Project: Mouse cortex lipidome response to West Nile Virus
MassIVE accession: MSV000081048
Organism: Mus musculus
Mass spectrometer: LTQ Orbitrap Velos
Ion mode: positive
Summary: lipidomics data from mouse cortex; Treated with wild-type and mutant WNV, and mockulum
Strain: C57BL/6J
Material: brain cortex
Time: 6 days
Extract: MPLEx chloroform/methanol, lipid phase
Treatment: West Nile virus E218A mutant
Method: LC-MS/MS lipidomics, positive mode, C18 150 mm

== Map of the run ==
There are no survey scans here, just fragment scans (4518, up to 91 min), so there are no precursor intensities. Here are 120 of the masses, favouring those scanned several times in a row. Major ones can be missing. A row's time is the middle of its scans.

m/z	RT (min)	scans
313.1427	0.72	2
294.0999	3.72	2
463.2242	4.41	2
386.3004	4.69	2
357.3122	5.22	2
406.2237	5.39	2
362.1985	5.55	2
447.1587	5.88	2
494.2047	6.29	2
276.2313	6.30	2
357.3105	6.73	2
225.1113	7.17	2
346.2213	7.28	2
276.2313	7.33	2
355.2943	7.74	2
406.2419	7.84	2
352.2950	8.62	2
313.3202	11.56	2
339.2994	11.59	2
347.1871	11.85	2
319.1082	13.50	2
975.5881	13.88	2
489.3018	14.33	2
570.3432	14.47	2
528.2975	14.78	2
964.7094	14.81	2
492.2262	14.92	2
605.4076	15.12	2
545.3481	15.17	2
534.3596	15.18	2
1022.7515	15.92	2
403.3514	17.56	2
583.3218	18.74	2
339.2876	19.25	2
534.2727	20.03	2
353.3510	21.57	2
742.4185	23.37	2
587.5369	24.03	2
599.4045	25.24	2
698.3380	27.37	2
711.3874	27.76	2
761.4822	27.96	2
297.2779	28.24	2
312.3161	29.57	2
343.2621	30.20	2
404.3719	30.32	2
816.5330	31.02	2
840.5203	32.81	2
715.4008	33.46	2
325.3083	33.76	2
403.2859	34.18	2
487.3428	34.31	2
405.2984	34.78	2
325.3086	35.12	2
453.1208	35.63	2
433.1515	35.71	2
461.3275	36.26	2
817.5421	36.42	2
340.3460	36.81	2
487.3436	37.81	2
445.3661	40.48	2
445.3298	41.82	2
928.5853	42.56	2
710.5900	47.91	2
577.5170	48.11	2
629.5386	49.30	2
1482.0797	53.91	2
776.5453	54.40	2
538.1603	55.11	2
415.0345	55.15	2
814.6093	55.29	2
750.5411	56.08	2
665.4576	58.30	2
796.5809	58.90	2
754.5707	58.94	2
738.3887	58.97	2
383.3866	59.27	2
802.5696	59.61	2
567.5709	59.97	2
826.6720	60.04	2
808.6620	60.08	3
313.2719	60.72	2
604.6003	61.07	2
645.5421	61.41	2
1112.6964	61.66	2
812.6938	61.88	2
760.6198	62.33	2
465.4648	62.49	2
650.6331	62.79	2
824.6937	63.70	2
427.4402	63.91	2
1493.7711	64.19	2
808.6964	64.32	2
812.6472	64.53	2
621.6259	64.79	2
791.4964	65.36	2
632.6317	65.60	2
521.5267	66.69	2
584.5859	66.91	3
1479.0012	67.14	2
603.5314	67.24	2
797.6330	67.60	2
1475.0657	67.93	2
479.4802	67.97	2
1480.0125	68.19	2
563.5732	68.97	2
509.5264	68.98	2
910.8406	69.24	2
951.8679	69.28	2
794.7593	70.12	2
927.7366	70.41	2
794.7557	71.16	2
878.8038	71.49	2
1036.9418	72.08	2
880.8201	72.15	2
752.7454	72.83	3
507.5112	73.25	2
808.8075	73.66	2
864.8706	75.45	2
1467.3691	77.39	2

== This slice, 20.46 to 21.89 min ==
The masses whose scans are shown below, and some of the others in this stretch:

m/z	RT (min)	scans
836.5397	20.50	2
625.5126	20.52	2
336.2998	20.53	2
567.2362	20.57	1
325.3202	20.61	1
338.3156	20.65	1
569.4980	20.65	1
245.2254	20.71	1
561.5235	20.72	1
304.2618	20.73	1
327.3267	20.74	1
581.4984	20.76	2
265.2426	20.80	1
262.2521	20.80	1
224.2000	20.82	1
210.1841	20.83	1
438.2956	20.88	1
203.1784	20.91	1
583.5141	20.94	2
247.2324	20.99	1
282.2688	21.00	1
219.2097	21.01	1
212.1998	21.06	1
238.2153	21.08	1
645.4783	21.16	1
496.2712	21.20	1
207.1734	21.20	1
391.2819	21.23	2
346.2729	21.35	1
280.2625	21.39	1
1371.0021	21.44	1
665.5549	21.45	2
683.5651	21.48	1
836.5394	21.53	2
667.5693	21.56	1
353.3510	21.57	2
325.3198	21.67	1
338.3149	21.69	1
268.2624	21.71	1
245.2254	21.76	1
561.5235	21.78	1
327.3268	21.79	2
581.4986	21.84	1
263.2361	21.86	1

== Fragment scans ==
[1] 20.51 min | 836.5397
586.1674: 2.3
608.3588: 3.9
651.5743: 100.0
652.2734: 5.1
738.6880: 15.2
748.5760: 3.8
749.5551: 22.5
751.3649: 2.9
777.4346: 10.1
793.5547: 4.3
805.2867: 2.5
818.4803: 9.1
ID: The ion is C46H79NO10P+. This scan alone may not settle the call.

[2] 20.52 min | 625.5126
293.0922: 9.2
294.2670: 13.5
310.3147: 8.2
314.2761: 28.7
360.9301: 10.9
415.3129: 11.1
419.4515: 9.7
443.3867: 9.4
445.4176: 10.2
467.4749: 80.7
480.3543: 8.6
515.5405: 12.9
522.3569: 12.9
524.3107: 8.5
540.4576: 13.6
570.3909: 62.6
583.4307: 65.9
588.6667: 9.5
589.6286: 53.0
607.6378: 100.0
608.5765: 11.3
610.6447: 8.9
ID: The ion is C36H69N2O6+. This scan alone may not settle the call. Some main peaks are unassigned, so the spectrum may be mixed.

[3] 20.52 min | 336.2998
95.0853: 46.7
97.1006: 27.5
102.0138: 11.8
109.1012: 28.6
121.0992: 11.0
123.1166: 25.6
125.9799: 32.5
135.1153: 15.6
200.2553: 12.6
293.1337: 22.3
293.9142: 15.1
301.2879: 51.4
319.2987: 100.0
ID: Tentative composition C20H38N3O+.
Annotated peaks:
95.0853 = C7H11+
97.1006 = C7H13+
109.1012 = C8H13+
123.1166 = C9H15+
319.2987 = C20H37N3+•

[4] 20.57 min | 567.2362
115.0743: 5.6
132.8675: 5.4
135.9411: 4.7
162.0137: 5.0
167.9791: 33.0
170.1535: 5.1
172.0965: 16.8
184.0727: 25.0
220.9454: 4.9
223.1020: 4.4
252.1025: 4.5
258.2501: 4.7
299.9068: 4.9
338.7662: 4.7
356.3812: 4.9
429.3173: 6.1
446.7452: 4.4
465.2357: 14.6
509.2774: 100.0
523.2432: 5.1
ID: Low-mass fragments fit 172.0965 C8H14NO3+, 170.1535 C10H20NO+.

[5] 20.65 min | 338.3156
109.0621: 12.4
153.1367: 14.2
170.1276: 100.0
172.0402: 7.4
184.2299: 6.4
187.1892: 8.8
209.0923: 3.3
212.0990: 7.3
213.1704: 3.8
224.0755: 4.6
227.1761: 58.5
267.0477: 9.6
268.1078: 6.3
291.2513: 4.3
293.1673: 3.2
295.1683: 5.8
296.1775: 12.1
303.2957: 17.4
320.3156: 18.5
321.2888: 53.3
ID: Tentative composition C20H40N3O+.
Annotated peaks:
170.1276 = C8H16N3O+
321.2888 = C20H37N2O+

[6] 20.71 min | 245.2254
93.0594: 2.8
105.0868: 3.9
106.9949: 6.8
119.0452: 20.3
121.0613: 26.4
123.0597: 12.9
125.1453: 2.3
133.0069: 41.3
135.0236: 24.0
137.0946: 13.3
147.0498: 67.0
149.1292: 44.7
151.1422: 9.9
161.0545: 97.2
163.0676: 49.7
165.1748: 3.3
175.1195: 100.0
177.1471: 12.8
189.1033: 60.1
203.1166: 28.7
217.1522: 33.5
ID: The ion is C18H29+. This scan alone may not settle the call. Some main peaks are unassigned, so the spectrum may be mixed.

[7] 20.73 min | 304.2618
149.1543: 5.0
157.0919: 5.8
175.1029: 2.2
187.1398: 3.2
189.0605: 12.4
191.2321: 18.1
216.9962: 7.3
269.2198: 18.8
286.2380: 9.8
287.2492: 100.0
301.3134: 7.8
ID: The ion is C20H34NO+. This scan alone may not settle the call. Some main peaks are unassigned, so the spectrum may be mixed.

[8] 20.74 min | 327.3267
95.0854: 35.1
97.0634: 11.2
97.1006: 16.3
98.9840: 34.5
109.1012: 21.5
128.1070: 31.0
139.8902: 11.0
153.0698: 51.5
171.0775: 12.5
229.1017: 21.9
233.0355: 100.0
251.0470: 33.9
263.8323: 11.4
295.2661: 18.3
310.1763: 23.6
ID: Low-mass fragments fit 109.1012 C8H13+, 97.1006 C7H13+, 95.0854 C7H11+.

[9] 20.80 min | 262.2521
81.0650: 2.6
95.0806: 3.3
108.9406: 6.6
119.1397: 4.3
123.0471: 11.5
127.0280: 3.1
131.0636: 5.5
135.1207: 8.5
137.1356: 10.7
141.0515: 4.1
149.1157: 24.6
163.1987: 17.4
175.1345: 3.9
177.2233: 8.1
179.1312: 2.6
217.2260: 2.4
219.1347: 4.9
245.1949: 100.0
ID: Tentative composition C18H32N+. This ion alone may not settle the call. Some main peaks are unassigned, so the spectrum may be mixed.

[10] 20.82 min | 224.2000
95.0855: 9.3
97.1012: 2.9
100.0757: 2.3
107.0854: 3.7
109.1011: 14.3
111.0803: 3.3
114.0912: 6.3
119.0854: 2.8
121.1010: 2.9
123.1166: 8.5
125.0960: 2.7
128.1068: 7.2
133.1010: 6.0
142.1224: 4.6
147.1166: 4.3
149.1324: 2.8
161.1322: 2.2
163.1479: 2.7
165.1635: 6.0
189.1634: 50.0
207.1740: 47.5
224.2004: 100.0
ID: A weak lead: FA 14:2 amide, C14H25NO, [M+H]+.
Annotated peaks:
95.0855 = C7H11+
97.1012 = C7H13+
100.0757 = C5H10NO+
107.0854 = C8H11+
109.1011 = C8H13+
111.0803 = C7H11O+
114.0912 = C6H12NO+
119.0854 = C9H11+
121.1010 = C9H13+
123.1166 = C9H15+
125.0960 = C8H13O+
128.1068 = C7H14NO+
142.1224 = C8H16NO+
147.1166 = C11H15+
149.1324 = C11H17+
161.1322 = C12H17+
163.1479 = C12H19+
165.1635 = C12H21+
189.1634 = C14H21+
207.1740 = C14H23O+
224.2004 = precursor

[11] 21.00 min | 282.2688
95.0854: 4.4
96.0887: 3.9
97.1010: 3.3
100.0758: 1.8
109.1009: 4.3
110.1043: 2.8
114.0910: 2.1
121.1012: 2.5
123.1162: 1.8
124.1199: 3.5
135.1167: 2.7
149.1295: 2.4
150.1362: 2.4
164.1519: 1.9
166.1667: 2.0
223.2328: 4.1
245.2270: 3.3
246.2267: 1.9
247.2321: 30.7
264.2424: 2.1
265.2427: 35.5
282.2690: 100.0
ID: Mass differences fit NH3 to 265.2427, H2O + NH3 to 247.2321.

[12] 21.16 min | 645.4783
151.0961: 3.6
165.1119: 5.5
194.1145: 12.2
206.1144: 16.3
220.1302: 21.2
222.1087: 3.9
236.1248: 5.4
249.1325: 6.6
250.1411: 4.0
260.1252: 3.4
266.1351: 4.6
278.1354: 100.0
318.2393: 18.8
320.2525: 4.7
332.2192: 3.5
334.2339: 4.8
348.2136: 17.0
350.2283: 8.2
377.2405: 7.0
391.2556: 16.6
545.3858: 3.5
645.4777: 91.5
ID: Ion C36H66N2NaO6+, likely [M+Na]+ of C36H66N2O6; structure open. This scan alone may not settle the call.
Annotated peaks:
165.1119 = C7H17O4+
194.1145 = C9H17NNaO2+
206.1144 = C10H17NNaO2+
220.1302 = C11H19NNaO2+
236.1248 = C11H19NNaO3+
249.1325 = C11H21O6+
250.1411 = C12H21NNaO3+
266.1351 = C12H21NNaO4+
278.1354 = C13H21NNaO4+
318.2393 = C18H33NNaO2+
334.2339 = C18H33NNaO3+
348.2136 = C18H31NNaO4+
350.2283 = C18H33NNaO4+
377.2405 = C19H34N2NaO4+
391.2556 = C20H36N2NaO4+
645.4777 = precursor

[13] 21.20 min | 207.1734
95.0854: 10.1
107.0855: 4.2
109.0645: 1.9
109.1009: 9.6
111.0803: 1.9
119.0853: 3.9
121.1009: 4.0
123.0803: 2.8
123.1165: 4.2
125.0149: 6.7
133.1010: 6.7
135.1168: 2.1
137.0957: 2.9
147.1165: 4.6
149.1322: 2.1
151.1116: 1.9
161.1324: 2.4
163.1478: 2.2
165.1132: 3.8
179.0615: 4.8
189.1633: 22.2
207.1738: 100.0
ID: Ion C14H23O+, likely [M+H]+ of C14H22O; structure open.
Annotated peaks:
95.0854 = C7H11+
107.0855 = C8H11+
109.0645 = C7H9O+
109.1009 = C8H13+
111.0803 = C7H11O+
119.0853 = C9H11+
121.1009 = C9H13+
123.0803 = C8H11O+
123.1165 = C9H15+
133.1010 = C10H13+
135.1168 = C10H15+
137.0957 = C9H13O+
147.1165 = C11H15+
149.1322 = C11H17+
151.1116 = C10H15O+
161.1324 = C12H17+
163.1478 = C12H19+
189.1633 = C14H21+
207.1738 = precursor

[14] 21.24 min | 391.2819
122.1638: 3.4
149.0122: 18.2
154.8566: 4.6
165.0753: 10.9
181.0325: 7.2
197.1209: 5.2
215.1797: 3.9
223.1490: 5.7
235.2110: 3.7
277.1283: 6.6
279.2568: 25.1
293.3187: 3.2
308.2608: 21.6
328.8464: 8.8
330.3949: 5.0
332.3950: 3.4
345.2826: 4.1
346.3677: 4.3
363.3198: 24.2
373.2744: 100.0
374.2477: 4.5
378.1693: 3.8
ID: Tentative composition C24H39O4+.

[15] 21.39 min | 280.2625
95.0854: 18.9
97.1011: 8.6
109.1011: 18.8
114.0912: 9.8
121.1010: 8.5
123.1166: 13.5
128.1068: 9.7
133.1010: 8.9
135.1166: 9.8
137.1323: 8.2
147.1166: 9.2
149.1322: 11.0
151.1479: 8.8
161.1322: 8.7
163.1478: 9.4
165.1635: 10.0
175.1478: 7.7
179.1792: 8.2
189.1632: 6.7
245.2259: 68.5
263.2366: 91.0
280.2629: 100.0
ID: Ion C18H34NO+, likely [M+H]+ of C18H33NO; structure open. Class: Fatty Acyls.
Annotated peaks:
95.0854 = C7H11+
97.1011 = C7H13+
109.1011 = C8H13+
114.0912 = C6H12NO+
121.1010 = C9H13+
123.1166 = C9H15+
128.1068 = C7H14NO+
133.1010 = C10H13+
135.1166 = C10H15+
137.1323 = C10H17+
147.1166 = C11H15+
149.1322 = C11H17+
151.1479 = C11H19+
163.1478 = C12H19+
165.1635 = C12H21+
179.1792 = C13H23+
245.2259 = C18H29+
263.2366 = C18H31O+
280.2629 = precursor

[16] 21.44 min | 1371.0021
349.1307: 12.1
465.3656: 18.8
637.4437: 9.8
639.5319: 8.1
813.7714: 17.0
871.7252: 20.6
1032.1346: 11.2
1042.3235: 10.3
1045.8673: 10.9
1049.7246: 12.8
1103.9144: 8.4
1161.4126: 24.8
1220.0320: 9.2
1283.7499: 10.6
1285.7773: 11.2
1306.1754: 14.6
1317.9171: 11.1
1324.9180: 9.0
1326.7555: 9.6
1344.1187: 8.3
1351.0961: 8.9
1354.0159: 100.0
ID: Tentative composition C73H146NO17P2+.

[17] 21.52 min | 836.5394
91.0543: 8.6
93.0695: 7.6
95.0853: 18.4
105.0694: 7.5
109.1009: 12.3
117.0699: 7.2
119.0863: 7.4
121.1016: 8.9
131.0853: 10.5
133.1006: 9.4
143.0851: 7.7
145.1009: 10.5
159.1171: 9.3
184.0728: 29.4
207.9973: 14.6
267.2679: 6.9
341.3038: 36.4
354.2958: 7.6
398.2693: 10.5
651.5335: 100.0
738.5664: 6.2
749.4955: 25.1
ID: [M+H]+ of PS 40:6, C46H78NO10P (rule-based lipid annotation).
Annotated peaks:
91.0543 = C7H7+
93.0695 = C7H9+
95.0853 = C7H11+
105.0694 = C8H9+
109.1009 = C8H13+
117.0699 = C9H9+
121.1016 = C9H13+
131.0853 = C10H11+
133.1006 = C10H13+
143.0851 = C11H11+
145.1009 = C11H13+
159.1171 = C12H15+
267.2679 = C18H35O+
341.3038 = C21H41O3+
398.2693 = C25H36NO3+
738.5664 = C46H76NO6+

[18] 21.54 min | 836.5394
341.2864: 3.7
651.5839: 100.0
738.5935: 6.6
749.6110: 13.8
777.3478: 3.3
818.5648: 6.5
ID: Ion C46H79NO10P+, likely [M+H]+ of C46H78NO10P; structure open. Class: Glycerophospholipids. This scan alone may not settle the call.

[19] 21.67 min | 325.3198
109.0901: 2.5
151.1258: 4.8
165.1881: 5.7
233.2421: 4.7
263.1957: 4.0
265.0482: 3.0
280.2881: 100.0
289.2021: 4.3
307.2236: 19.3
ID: Tentative composition C20H41N2O+. This scan alone may not settle the call.

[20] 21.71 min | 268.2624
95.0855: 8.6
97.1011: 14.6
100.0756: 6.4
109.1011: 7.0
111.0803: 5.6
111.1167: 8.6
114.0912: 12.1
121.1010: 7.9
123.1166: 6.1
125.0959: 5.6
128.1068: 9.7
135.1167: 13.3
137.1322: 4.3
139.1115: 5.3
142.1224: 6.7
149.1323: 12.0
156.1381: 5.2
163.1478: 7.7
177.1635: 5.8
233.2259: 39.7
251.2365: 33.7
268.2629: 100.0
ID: A weak lead: FA 17:1 amide, C17H33NO, [M+H]+.
Annotated peaks:
95.0855 = C7H11+
97.1011 = C7H13+
100.0756 = C5H10NO+
109.1011 = C8H13+
111.0803 = C7H11O+
111.1167 = C8H15+
114.0912 = C6H12NO+
121.1010 = C9H13+
123.1166 = C9H15+
125.0959 = C8H13O+
128.1068 = C7H14NO+
135.1167 = C10H15+
137.1322 = C10H17+
139.1115 = C9H15O+
142.1224 = C8H16NO+
156.1381 = C9H18NO+
233.2259 = C17H29+
251.2365 = C17H31O+
268.2629 = precursor

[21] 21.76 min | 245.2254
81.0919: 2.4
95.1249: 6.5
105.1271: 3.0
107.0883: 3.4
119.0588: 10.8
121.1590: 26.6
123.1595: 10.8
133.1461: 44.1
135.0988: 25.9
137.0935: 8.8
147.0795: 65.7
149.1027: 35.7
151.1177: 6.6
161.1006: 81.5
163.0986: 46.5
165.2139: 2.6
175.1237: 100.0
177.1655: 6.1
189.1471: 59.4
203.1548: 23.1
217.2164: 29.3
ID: The ion is C18H29+. This scan alone may not settle the call. Some main peaks are unassigned, so the spectrum may be mixed.

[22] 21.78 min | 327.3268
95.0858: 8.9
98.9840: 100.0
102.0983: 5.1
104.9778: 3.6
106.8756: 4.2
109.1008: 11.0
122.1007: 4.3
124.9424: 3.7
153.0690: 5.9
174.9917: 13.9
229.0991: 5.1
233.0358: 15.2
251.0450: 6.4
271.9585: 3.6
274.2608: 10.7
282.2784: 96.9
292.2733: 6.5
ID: Low-mass fragments fit 109.1008 C8H13+, 95.0858 C7H11+.

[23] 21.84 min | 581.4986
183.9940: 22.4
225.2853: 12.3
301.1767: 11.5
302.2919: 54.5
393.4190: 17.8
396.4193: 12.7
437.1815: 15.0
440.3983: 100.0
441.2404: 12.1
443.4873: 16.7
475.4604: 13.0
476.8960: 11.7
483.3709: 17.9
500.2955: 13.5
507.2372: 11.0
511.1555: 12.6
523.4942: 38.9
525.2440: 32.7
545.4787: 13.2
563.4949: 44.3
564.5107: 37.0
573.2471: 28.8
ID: Tentative composition C36H66N2NaO2+. This ion alone may not settle the call.

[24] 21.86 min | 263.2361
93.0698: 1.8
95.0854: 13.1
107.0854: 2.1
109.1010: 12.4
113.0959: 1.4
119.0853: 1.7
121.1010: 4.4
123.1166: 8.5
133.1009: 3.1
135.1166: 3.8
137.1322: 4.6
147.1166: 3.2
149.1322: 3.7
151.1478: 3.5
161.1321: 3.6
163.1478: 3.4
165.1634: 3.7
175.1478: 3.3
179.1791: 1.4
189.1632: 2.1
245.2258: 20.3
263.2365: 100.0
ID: The ion is C18H31O+. Class: Fatty Acyls.
Annotated peaks:
93.0698 = C7H9+
95.0854 = C7H11+
107.0854 = C8H11+
109.1010 = C8H13+
113.0959 = C7H13O+
119.0853 = C9H11+
121.1010 = C9H13+
123.1166 = C9H15+
133.1009 = C10H13+
135.1166 = C10H15+
137.1322 = C10H17+
147.1166 = C11H15+
149.1322 = C11H17+
151.1478 = C11H19+
161.1321 = C12H17+
163.1478 = C12H19+
165.1634 = C12H21+
175.1478 = C13H19+
179.1791 = C13H23+
189.1632 = C14H21+
245.2258 = C18H29+
263.2365 = precursor

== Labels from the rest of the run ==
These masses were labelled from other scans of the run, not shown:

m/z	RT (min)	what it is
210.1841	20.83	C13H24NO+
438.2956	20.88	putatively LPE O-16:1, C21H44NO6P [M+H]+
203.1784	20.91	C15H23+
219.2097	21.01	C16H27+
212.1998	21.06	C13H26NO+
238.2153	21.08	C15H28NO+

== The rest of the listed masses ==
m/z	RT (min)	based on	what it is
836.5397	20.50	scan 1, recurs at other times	probably C46H79NO10P+ (perhaps background, or a peak's tail)
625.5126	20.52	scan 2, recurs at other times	probably C36H69N2O6+ (the spectrum may be mixed) (perhaps background, or a peak's tail)
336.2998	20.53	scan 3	tentatively C20H38N3O+
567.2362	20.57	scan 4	unknown
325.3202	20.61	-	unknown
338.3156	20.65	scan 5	tentatively C20H40N3O+
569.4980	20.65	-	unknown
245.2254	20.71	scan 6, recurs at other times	probably C18H29+ (the spectrum may be mixed) (perhaps background, or a peak's tail)
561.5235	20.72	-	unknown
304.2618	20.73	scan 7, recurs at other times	probably C20H34NO+ (the spectrum may be mixed) (perhaps background, or a peak's tail)
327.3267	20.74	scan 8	unknown
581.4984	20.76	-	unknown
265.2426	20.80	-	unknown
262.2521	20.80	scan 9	tentatively C18H32N+ (the spectrum may be mixed)
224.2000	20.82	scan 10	tentatively FA 14:2 amide, C14H25NO [M+H]+
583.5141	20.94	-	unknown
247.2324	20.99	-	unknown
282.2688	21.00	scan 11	unknown
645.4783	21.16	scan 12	probably C36H66N2O6 [M+Na]+
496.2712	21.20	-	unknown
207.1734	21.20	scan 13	probably C14H22O [M+H]+
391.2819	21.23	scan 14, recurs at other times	tentatively C24H39O4+ (perhaps background, or a peak's tail)
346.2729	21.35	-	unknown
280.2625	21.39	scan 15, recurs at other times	probably C18H33NO [M+H]+ (perhaps background, or a peak's tail)
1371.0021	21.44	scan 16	tentatively C73H146NO17P2+
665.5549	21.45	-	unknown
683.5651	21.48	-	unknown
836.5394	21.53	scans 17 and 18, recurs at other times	PS 40:6, C46H78NO10P [M+H]+ (perhaps background, or a peak's tail)
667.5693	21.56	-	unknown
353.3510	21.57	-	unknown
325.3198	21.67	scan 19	tentatively C20H41N2O+
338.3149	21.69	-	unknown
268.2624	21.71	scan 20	tentatively FA 17:1 amide, C17H33NO [M+H]+, usually a lab contaminant
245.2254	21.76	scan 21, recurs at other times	probably C18H29+ (the spectrum may be mixed) (perhaps background, or a peak's tail)
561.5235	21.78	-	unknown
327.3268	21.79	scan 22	unknown
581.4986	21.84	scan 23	tentatively C36H66N2NaO2+
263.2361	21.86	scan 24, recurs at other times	C18H31O+ (perhaps background, or a peak's tail)